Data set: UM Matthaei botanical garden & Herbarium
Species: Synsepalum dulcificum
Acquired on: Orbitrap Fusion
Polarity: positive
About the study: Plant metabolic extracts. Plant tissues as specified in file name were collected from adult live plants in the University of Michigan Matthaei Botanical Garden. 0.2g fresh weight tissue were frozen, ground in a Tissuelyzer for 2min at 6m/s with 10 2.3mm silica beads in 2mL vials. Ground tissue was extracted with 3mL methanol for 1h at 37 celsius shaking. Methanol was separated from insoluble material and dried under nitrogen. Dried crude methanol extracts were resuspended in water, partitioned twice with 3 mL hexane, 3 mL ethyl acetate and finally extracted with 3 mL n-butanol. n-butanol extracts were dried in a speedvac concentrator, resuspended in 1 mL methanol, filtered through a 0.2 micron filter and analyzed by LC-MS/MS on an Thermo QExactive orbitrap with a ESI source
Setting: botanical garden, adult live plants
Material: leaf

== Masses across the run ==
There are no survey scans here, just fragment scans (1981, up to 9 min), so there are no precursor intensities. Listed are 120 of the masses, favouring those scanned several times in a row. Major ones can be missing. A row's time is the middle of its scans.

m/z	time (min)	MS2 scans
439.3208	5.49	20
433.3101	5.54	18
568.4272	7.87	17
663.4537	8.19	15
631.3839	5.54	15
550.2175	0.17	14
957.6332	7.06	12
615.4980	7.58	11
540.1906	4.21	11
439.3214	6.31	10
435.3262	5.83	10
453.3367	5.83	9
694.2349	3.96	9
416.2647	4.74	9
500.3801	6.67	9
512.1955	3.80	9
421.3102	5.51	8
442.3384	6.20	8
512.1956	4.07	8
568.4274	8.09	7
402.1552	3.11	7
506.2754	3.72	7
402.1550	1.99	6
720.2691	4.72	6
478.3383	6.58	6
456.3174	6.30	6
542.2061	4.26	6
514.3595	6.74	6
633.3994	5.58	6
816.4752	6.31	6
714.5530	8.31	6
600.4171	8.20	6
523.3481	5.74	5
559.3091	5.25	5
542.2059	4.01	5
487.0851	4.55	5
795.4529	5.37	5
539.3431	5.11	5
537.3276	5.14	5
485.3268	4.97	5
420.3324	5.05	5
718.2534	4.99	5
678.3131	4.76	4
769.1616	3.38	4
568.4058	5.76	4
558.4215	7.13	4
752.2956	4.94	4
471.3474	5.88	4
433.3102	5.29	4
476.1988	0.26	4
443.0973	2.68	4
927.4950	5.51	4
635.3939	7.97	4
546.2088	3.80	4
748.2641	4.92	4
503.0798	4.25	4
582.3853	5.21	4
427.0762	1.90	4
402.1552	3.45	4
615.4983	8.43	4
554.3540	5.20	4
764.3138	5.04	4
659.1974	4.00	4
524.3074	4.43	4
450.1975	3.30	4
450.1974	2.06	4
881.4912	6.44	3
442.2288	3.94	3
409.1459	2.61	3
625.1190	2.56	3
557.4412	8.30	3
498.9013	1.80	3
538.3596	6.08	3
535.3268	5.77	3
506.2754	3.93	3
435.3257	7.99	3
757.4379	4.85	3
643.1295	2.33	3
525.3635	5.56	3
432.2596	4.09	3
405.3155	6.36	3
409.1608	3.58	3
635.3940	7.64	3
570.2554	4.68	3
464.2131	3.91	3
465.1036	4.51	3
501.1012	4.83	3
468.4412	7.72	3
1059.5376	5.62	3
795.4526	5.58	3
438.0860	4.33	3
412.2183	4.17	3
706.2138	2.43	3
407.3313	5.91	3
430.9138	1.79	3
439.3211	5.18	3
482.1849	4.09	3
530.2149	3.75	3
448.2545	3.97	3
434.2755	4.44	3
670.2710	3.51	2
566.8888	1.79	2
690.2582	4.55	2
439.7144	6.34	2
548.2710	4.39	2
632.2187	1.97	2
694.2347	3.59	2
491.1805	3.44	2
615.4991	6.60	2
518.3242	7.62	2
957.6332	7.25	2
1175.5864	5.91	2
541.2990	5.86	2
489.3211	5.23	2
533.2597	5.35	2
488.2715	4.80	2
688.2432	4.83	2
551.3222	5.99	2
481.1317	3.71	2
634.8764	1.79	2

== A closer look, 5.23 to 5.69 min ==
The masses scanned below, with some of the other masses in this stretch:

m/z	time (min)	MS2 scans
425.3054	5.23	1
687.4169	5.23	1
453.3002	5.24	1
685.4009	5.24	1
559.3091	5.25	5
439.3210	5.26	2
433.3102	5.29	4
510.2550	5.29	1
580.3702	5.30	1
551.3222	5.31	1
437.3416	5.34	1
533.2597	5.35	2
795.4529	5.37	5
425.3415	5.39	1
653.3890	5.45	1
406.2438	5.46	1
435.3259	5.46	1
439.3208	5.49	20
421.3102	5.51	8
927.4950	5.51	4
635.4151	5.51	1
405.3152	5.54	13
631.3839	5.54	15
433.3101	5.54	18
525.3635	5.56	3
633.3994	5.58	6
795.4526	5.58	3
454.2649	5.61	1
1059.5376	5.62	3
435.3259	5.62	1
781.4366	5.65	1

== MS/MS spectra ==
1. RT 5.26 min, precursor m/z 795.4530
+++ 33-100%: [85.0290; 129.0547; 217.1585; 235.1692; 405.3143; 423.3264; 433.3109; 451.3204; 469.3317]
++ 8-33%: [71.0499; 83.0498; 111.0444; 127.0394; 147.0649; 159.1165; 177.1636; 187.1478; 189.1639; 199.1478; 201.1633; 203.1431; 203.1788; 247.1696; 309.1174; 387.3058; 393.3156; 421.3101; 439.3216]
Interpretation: Likely formula C42H66O14 ([M+H]+, ion C42H67O14+).
Annotated peaks:
  71.0499 C4H7O+
  83.0498 C5H7O+
  85.0290 C4H5O2+
  111.0444 C6H7O2+
  127.0394 C6H7O3+
  129.0547 C6H9O3+
  147.0649 C6H11O4+
  159.1165 C12H15+
  177.1636 C13H21+
  187.1478 C14H19+
  189.1639 C14H21+
  199.1478 C15H19+
  201.1633 C15H21+
  203.1431 C14H19O+
  203.1788 C15H23+
  217.1585 C15H21O+
  235.1692 C15H23O2+
  247.1696 C16H23O2+
  309.1174 C12H21O9+
  387.3058 C29H39+
  393.3156 C28H41O+
  405.3143 C29H41O+
  421.3101 C29H41O2+
  423.3264 C29H43O2+
  433.3109 C30H41O2+
  439.3216 C29H43O3+
  451.3204 C30H43O3+
  469.3317 C30H45O4+

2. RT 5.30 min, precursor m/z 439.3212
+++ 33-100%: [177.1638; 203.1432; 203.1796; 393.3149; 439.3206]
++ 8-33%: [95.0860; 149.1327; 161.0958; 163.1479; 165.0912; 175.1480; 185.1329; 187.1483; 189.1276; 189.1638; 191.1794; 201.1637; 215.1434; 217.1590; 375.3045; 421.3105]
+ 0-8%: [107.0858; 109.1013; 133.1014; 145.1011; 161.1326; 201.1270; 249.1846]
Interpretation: The ion is C29H43O3+.
Annotated peaks:
  95.0860 C7H11+
  107.0858 C8H11+
  109.1013 C8H13+
  133.1014 C10H13+
  145.1011 C11H13+
  149.1327 C11H17+
  161.0958 C11H13O+
  161.1326 C12H17+
  163.1479 C12H19+
  165.0912 C10H13O2+
  175.1480 C13H19+
  177.1638 C13H21+
  185.1329 C14H17+
  187.1483 C14H19+
  189.1276 C13H17O+
  189.1638 C14H21+
  191.1794 C14H23+
  201.1270 C14H17O+
  201.1637 C15H21+
  203.1432 C14H19O+
  203.1796 C15H23+
  215.1434 C15H19O+
  217.1590 C15H21O+
  249.1846 C16H25O2+
  375.3045 C28H39+
  393.3149 C28H41O+
  421.3105 C29H41O2+
  439.3206 C29H43O3+ (precursor)

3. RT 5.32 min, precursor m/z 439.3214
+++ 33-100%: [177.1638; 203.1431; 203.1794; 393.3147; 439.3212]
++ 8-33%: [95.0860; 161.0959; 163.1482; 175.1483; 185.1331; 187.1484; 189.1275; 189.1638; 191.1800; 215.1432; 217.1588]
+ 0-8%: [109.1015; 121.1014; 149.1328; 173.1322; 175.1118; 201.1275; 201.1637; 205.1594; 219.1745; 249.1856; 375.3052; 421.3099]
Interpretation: The ion is C29H43O3+.
Annotated peaks:
  95.0860 C7H11+
  109.1015 C8H13+
  121.1014 C9H13+
  149.1328 C11H17+
  161.0959 C11H13O+
  163.1482 C12H19+
  173.1322 C13H17+
  175.1118 C12H15O+
  175.1483 C13H19+
  177.1638 C13H21+
  185.1331 C14H17+
  187.1484 C14H19+
  189.1275 C13H17O+
  189.1638 C14H21+
  191.1800 C14H23+
  201.1275 C14H17O+
  201.1637 C15H21+
  203.1431 C14H19O+
  203.1794 C15H23+
  205.1594 C14H21O+
  215.1432 C15H19O+
  217.1588 C15H21O+
  219.1745 C15H23O+
  249.1856 C16H25O2+
  375.3052 C28H39+
  393.3147 C28H41O+
  421.3099 C29H41O2+
  439.3212 C29H43O3+ (precursor)

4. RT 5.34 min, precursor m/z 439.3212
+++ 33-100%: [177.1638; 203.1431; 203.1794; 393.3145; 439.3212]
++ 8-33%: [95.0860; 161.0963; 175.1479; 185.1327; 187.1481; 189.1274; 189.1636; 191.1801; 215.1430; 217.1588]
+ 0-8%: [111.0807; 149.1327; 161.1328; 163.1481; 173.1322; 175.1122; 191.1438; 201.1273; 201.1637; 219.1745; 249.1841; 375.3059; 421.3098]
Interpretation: The ion is C29H43O3+.
Annotated peaks:
  95.0860 C7H11+
  111.0807 C7H11O+
  149.1327 C11H17+
  161.0963 C11H13O+
  161.1328 C12H17+
  163.1481 C12H19+
  173.1322 C13H17+
  175.1122 C12H15O+
  175.1479 C13H19+
  177.1638 C13H21+
  185.1327 C14H17+
  187.1481 C14H19+
  189.1274 C13H17O+
  189.1636 C14H21+
  191.1438 C13H19O+
  191.1801 C14H23+
  201.1273 C14H17O+
  201.1637 C15H21+
  203.1431 C14H19O+
  203.1794 C15H23+
  215.1430 C15H19O+
  217.1588 C15H21O+
  219.1745 C15H23O+
  375.3059 C28H39+
  393.3145 C28H41O+
  421.3098 C29H41O2+
  439.3212 C29H43O3+ (precursor)

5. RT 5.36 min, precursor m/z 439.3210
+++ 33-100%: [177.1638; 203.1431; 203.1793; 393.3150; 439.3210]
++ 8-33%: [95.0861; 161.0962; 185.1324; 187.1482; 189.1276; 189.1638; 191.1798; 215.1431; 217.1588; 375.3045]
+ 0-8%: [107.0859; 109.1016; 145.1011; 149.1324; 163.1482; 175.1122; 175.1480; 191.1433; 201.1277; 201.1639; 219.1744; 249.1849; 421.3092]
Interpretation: The ion is C29H43O3+.
Annotated peaks:
  95.0861 C7H11+
  107.0859 C8H11+
  109.1016 C8H13+
  145.1011 C11H13+
  149.1324 C11H17+
  161.0962 C11H13O+
  163.1482 C12H19+
  175.1122 C12H15O+
  175.1480 C13H19+
  177.1638 C13H21+
  185.1324 C14H17+
  187.1482 C14H19+
  189.1276 C13H17O+
  189.1638 C14H21+
  191.1433 C13H19O+
  191.1798 C14H23+
  201.1277 C14H17O+
  201.1639 C15H21+
  203.1431 C14H19O+
  203.1793 C15H23+
  215.1431 C15H19O+
  217.1588 C15H21O+
  219.1744 C15H23O+
  249.1849 C16H25O2+
  375.3045 C28H39+
  393.3150 C28H41O+
  421.3092 C29H41O2+
  439.3210 C29H43O3+ (precursor)

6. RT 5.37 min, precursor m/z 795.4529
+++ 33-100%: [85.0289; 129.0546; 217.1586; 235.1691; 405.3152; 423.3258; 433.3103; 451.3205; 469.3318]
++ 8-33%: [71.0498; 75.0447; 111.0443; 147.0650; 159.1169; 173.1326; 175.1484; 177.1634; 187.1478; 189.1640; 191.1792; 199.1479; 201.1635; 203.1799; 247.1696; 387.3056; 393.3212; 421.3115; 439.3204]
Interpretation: Likely formula C42H66O14 ([M+H]+, ion C42H67O14+).
Annotated peaks:
  71.0498 C4H7O+
  75.0447 C3H7O2+
  85.0289 C4H5O2+
  111.0443 C6H7O2+
  129.0546 C6H9O3+
  147.0650 C6H11O4+
  159.1169 C12H15+
  173.1326 C13H17+
  175.1484 C13H19+
  177.1634 C13H21+
  187.1478 C14H19+
  189.1640 C14H21+
  191.1792 C14H23+
  199.1479 C15H19+
  201.1635 C15H21+
  203.1799 C15H23+
  217.1586 C15H21O+
  235.1691 C15H23O2+
  247.1696 C16H23O2+
  387.3056 C29H39+
  393.3212 C21H45O6+
  405.3152 C29H41O+
  421.3115 C29H41O2+
  423.3258 C29H43O2+
  433.3103 C30H41O2+
  439.3204 C29H43O3+
  451.3205 C30H43O3+
  469.3318 C30H45O4+

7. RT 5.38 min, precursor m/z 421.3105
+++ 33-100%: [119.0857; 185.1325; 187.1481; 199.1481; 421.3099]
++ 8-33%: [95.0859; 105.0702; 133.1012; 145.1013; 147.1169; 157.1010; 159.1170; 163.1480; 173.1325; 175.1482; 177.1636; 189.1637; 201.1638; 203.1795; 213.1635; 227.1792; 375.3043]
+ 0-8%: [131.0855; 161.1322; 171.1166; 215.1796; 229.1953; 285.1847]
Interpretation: The ion is C29H41O2+.
Annotated peaks:
  95.0859 C7H11+
  105.0702 C8H9+
  119.0857 C9H11+
  131.0855 C10H11+
  133.1012 C10H13+
  145.1013 C11H13+
  147.1169 C11H15+
  157.1010 C12H13+
  159.1170 C12H15+
  161.1322 C12H17+
  163.1480 C12H19+
  171.1166 C13H15+
  173.1325 C13H17+
  175.1482 C13H19+
  177.1636 C13H21+
  185.1325 C14H17+
  187.1481 C14H19+
  189.1637 C14H21+
  199.1481 C15H19+
  201.1638 C15H21+
  203.1795 C15H23+
  213.1635 C16H21+
  215.1796 C16H23+
  227.1792 C17H23+
  229.1953 C17H25+
  285.1847 C19H25O2+
  375.3043 C28H39+
  421.3099 C29H41O2+ (precursor)

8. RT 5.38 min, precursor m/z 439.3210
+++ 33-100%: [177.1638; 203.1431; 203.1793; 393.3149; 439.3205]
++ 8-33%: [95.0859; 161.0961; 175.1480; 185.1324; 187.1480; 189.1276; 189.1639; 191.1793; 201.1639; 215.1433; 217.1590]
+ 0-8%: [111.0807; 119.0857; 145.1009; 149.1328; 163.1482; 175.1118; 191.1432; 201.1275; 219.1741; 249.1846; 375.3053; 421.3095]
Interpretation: The ion is C29H43O3+.
Annotated peaks:
  95.0859 C7H11+
  111.0807 C7H11O+
  119.0857 C9H11+
  145.1009 C11H13+
  149.1328 C11H17+
  161.0961 C11H13O+
  163.1482 C12H19+
  175.1118 C12H15O+
  175.1480 C13H19+
  177.1638 C13H21+
  185.1324 C14H17+
  187.1480 C14H19+
  189.1276 C13H17O+
  189.1639 C14H21+
  191.1432 C13H19O+
  191.1793 C14H23+
  201.1275 C14H17O+
  201.1639 C15H21+
  203.1431 C14H19O+
  203.1793 C15H23+
  215.1433 C15H19O+
  217.1590 C15H21O+
  219.1741 C15H23O+
  249.1846 C16H25O2+
  375.3053 C28H39+
  393.3149 C28H41O+
  421.3095 C29H41O2+
  439.3205 C29H43O3+ (precursor)

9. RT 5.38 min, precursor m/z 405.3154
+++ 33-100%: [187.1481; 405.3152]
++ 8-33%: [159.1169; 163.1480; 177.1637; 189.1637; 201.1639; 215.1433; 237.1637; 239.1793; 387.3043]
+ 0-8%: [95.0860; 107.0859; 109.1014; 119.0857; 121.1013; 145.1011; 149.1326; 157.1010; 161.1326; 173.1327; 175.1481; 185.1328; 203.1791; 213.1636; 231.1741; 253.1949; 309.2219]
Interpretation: The ion is C29H41O+.
Annotated peaks:
  95.0860 C7H11+
  107.0859 C8H11+
  109.1014 C8H13+
  119.0857 C9H11+
  121.1013 C9H13+
  145.1011 C11H13+
  149.1326 C11H17+
  157.1010 C12H13+
  159.1169 C12H15+
  161.1326 C12H17+
  163.1480 C12H19+
  173.1327 C13H17+
  175.1481 C13H19+
  177.1637 C13H21+
  185.1328 C14H17+
  187.1481 C14H19+
  189.1637 C14H21+
  201.1639 C15H21+
  203.1791 C15H23+
  213.1636 C16H21+
  215.1433 C15H19O+
  231.1741 C16H23O+
  237.1637 C18H21+
  239.1793 C18H23+
  253.1949 C19H25+
  309.2219 C22H29O+
  387.3043 C29H39+
  405.3152 C29H41O+ (precursor)

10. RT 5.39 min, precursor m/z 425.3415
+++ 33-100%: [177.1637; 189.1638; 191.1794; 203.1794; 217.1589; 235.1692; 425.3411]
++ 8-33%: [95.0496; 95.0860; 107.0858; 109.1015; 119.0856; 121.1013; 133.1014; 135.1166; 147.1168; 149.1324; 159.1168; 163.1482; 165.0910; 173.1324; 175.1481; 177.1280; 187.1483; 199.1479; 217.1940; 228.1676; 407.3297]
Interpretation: The ion is C29H45O2+. Class: Prenol lipids.
Annotated peaks:
  95.0496 C6H7O+
  95.0860 C7H11+
  107.0858 C8H11+
  109.1015 C8H13+
  119.0856 C9H11+
  121.1013 C9H13+
  133.1014 C10H13+
  135.1166 C10H15+
  147.1168 C11H15+
  149.1324 C11H17+
  159.1168 C12H15+
  163.1482 C12H19+
  165.0910 C10H13O2+
  173.1324 C13H17+
  175.1481 C13H19+
  177.1280 C12H17O+
  177.1637 C13H21+
  187.1483 C14H19+
  189.1638 C14H21+
  191.1794 C14H23+
  199.1479 C15H19+
  203.1794 C15H23+
  217.1589 C15H21O+
  235.1692 C15H23O2+
  425.3411 C29H45O2+ (precursor)

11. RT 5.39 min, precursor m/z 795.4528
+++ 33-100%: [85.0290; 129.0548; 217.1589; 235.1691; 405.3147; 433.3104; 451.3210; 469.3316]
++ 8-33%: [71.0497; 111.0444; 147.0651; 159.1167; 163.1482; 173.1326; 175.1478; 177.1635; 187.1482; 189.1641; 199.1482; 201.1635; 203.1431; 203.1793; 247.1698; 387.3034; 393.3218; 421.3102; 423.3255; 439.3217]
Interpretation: Likely formula C42H66O14 ([M+H]+, ion C42H67O14+).
Annotated peaks:
  71.0497 C4H7O+
  85.0290 C4H5O2+
  111.0444 C6H7O2+
  129.0548 C6H9O3+
  147.0651 C6H11O4+
  159.1167 C12H15+
  163.1482 C12H19+
  173.1326 C13H17+
  175.1478 C13H19+
  177.1635 C13H21+
  187.1482 C14H19+
  189.1641 C14H21+
  199.1482 C15H19+
  201.1635 C15H21+
  203.1431 C14H19O+
  203.1793 C15H23+
  217.1589 C15H21O+
  235.1691 C15H23O2+
  247.1698 C16H23O2+
  393.3218 C21H45O6+
  405.3147 C29H41O+
  421.3102 C29H41O2+
  423.3255 C29H43O2+
  433.3104 C30H41O2+
  439.3217 C29H43O3+
  451.3210 C30H43O3+
  469.3316 C30H45O4+

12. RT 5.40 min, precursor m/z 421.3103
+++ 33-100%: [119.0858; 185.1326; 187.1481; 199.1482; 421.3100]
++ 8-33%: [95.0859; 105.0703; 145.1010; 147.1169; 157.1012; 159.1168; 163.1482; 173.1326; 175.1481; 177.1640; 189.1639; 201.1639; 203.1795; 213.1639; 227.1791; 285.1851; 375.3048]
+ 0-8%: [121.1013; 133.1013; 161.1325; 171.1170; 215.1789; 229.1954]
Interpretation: The ion is C29H41O2+.
Annotated peaks:
  95.0859 C7H11+
  105.0703 C8H9+
  119.0858 C9H11+
  121.1013 C9H13+
  133.1013 C10H13+
  145.1010 C11H13+
  147.1169 C11H15+
  157.1012 C12H13+
  159.1168 C12H15+
  161.1325 C12H17+
  163.1482 C12H19+
  171.1170 C13H15+
  173.1326 C13H17+
  175.1481 C13H19+
  177.1640 C13H21+
  185.1326 C14H17+
  187.1481 C14H19+
  189.1639 C14H21+
  199.1482 C15H19+
  201.1639 C15H21+
  203.1795 C15H23+
  213.1639 C16H21+
  215.1789 C16H23+
  227.1791 C17H23+
  229.1954 C17H25+
  285.1851 C19H25O2+
  375.3048 C28H39+
  421.3100 C29H41O2+ (precursor)

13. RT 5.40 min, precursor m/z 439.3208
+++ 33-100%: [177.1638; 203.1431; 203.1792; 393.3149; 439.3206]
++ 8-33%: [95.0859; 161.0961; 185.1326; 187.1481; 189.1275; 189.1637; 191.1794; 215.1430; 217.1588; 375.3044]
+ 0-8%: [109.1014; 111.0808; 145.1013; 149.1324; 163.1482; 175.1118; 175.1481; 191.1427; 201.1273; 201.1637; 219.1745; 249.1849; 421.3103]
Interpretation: The ion is C29H43O3+.
Annotated peaks:
  95.0859 C7H11+
  109.1014 C8H13+
  111.0808 C7H11O+
  145.1013 C11H13+
  149.1324 C11H17+
  161.0961 C11H13O+
  163.1482 C12H19+
  175.1118 C12H15O+
  175.1481 C13H19+
  177.1638 C13H21+
  185.1326 C14H17+
  187.1481 C14H19+
  189.1275 C13H17O+
  189.1637 C14H21+
  191.1427 C13H19O+
  191.1794 C14H23+
  201.1273 C14H17O+
  201.1637 C15H21+
  203.1431 C14H19O+
  203.1792 C15H23+
  215.1430 C15H19O+
  217.1588 C15H21O+
  219.1745 C15H23O+
  249.1849 C16H25O2+
  375.3044 C28H39+
  393.3149 C28H41O+
  421.3103 C29H41O2+
  439.3206 C29H43O3+ (precursor)

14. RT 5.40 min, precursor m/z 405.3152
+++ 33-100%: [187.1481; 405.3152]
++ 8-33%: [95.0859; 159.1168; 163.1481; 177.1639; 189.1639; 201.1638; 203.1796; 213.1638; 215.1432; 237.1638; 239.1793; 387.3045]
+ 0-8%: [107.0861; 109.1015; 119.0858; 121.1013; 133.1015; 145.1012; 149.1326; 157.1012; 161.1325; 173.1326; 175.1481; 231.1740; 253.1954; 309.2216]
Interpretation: The ion is C29H41O+.
Annotated peaks:
  95.0859 C7H11+
  107.0861 C8H11+
  109.1015 C8H13+
  119.0858 C9H11+
  121.1013 C9H13+
  133.1015 C10H13+
  145.1012 C11H13+
  149.1326 C11H17+
  157.1012 C12H13+
  159.1168 C12H15+
  161.1325 C12H17+
  163.1481 C12H19+
  173.1326 C13H17+
  175.1481 C13H19+
  177.1639 C13H21+
  187.1481 C14H19+
  189.1639 C14H21+
  201.1638 C15H21+
  203.1796 C15H23+
  213.1638 C16H21+
  215.1432 C15H19O+
  231.1740 C16H23O+
  237.1638 C18H21+
  239.1793 C18H23+
  253.1954 C19H25+
  309.2216 C22H29O+
  387.3045 C29H39+
  405.3152 C29H41O+ (precursor)

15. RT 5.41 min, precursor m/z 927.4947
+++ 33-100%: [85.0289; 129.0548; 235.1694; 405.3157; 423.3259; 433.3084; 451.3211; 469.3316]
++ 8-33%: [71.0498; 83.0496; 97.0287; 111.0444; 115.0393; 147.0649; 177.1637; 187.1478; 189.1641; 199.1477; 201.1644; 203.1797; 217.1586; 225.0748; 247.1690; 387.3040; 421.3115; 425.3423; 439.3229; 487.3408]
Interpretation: Tentative composition C47H75O18+.
Annotated peaks:
  71.0498 C4H7O+
  83.0496 C5H7O+
  85.0289 C4H5O2+
  97.0287 C5H5O2+
  111.0444 C6H7O2+
  115.0393 C5H7O3+
  129.0548 C6H9O3+
  147.0649 C6H11O4+
  177.1637 C13H21+
  187.1478 C14H19+
  189.1641 C14H21+
  199.1477 C15H19+
  201.1644 C15H21+
  203.1797 C15H23+
  217.1586 C15H21O+
  235.1694 C15H23O2+
  247.1690 C16H23O2+
  387.3040 C29H39+
  405.3157 C29H41O+
  421.3115 C29H41O2+
  423.3259 C29H43O2+
  425.3423 C29H45O2+
  451.3211 C30H43O3+
  469.3316 C30H45O4+
  487.3408 C30H47O5+

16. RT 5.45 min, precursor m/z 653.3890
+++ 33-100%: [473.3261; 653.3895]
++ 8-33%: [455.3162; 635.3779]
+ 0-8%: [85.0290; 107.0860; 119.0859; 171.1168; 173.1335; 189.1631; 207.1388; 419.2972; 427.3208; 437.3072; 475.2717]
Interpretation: Tentative composition C35H57O11+.
Annotated peaks:
  85.0290 C4H5O2+
  455.3162 C29H43O4+
  473.3261 C29H45O5+
  635.3779 C35H55O10+
  653.3895 C35H57O11+ (precursor)

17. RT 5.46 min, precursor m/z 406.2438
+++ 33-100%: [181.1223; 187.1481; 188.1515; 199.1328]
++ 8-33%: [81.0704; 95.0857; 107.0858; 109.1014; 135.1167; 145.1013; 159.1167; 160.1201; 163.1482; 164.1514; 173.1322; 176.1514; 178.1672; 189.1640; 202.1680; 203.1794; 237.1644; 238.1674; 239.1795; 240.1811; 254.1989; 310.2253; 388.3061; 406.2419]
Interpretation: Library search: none. No formula scored well. Small ions: 173.1322 C13H17+, 163.1482 C12H19+, 159.1167 C12H15+, 145.1013 C11H13+, 135.1167 C10H15+, 109.1014 C8H13+, 107.0858 C8H11+, 95.0857 C7H11+, 81.0704 C6H9+.

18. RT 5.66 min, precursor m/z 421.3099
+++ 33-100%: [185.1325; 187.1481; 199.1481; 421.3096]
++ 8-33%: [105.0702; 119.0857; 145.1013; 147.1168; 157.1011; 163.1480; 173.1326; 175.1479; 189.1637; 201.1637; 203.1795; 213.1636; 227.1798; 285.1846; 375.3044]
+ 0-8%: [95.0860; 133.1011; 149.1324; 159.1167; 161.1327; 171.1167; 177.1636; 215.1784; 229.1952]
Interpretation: The ion is C29H41O2+.
Annotated peaks:
  95.0860 C7H11+
  105.0702 C8H9+
  119.0857 C9H11+
  133.1011 C10H13+
  145.1013 C11H13+
  147.1168 C11H15+
  149.1324 C11H17+
  157.1011 C12H13+
  159.1167 C12H15+
  161.1327 C12H17+
  163.1480 C12H19+
  171.1167 C13H15+
  173.1326 C13H17+
  175.1479 C13H19+
  177.1636 C13H21+
  185.1325 C14H17+
  187.1481 C14H19+
  189.1637 C14H21+
  199.1481 C15H19+
  201.1637 C15H21+
  203.1795 C15H23+
  213.1636 C16H21+
  227.1798 C17H23+
  229.1952 C17H25+
  285.1846 C19H25O2+
  375.3044 C28H39+
  421.3096 C29H41O2+ (precursor)

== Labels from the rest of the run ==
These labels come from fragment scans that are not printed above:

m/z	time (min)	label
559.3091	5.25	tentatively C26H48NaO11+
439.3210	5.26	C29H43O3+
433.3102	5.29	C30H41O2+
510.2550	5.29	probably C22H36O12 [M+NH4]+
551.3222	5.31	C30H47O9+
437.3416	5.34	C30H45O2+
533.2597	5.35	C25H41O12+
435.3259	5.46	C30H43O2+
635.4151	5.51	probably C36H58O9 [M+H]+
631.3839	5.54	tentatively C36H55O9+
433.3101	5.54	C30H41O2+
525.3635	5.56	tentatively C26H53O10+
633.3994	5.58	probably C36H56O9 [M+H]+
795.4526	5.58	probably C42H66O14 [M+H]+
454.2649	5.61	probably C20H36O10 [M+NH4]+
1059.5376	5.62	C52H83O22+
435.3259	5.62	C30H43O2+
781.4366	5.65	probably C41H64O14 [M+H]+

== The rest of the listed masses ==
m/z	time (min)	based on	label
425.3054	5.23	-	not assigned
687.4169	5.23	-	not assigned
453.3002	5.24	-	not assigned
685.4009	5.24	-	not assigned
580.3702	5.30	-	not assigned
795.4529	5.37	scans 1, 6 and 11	probably C42H66O14 [M+H]+
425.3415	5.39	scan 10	C29H45O2+
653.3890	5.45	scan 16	tentatively C35H57O11+
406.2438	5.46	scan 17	not assigned
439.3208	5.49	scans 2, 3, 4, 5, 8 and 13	C29H43O3+
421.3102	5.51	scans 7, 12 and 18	C29H41O2+
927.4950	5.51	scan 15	tentatively C47H75O18+
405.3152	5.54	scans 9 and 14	C29H41O+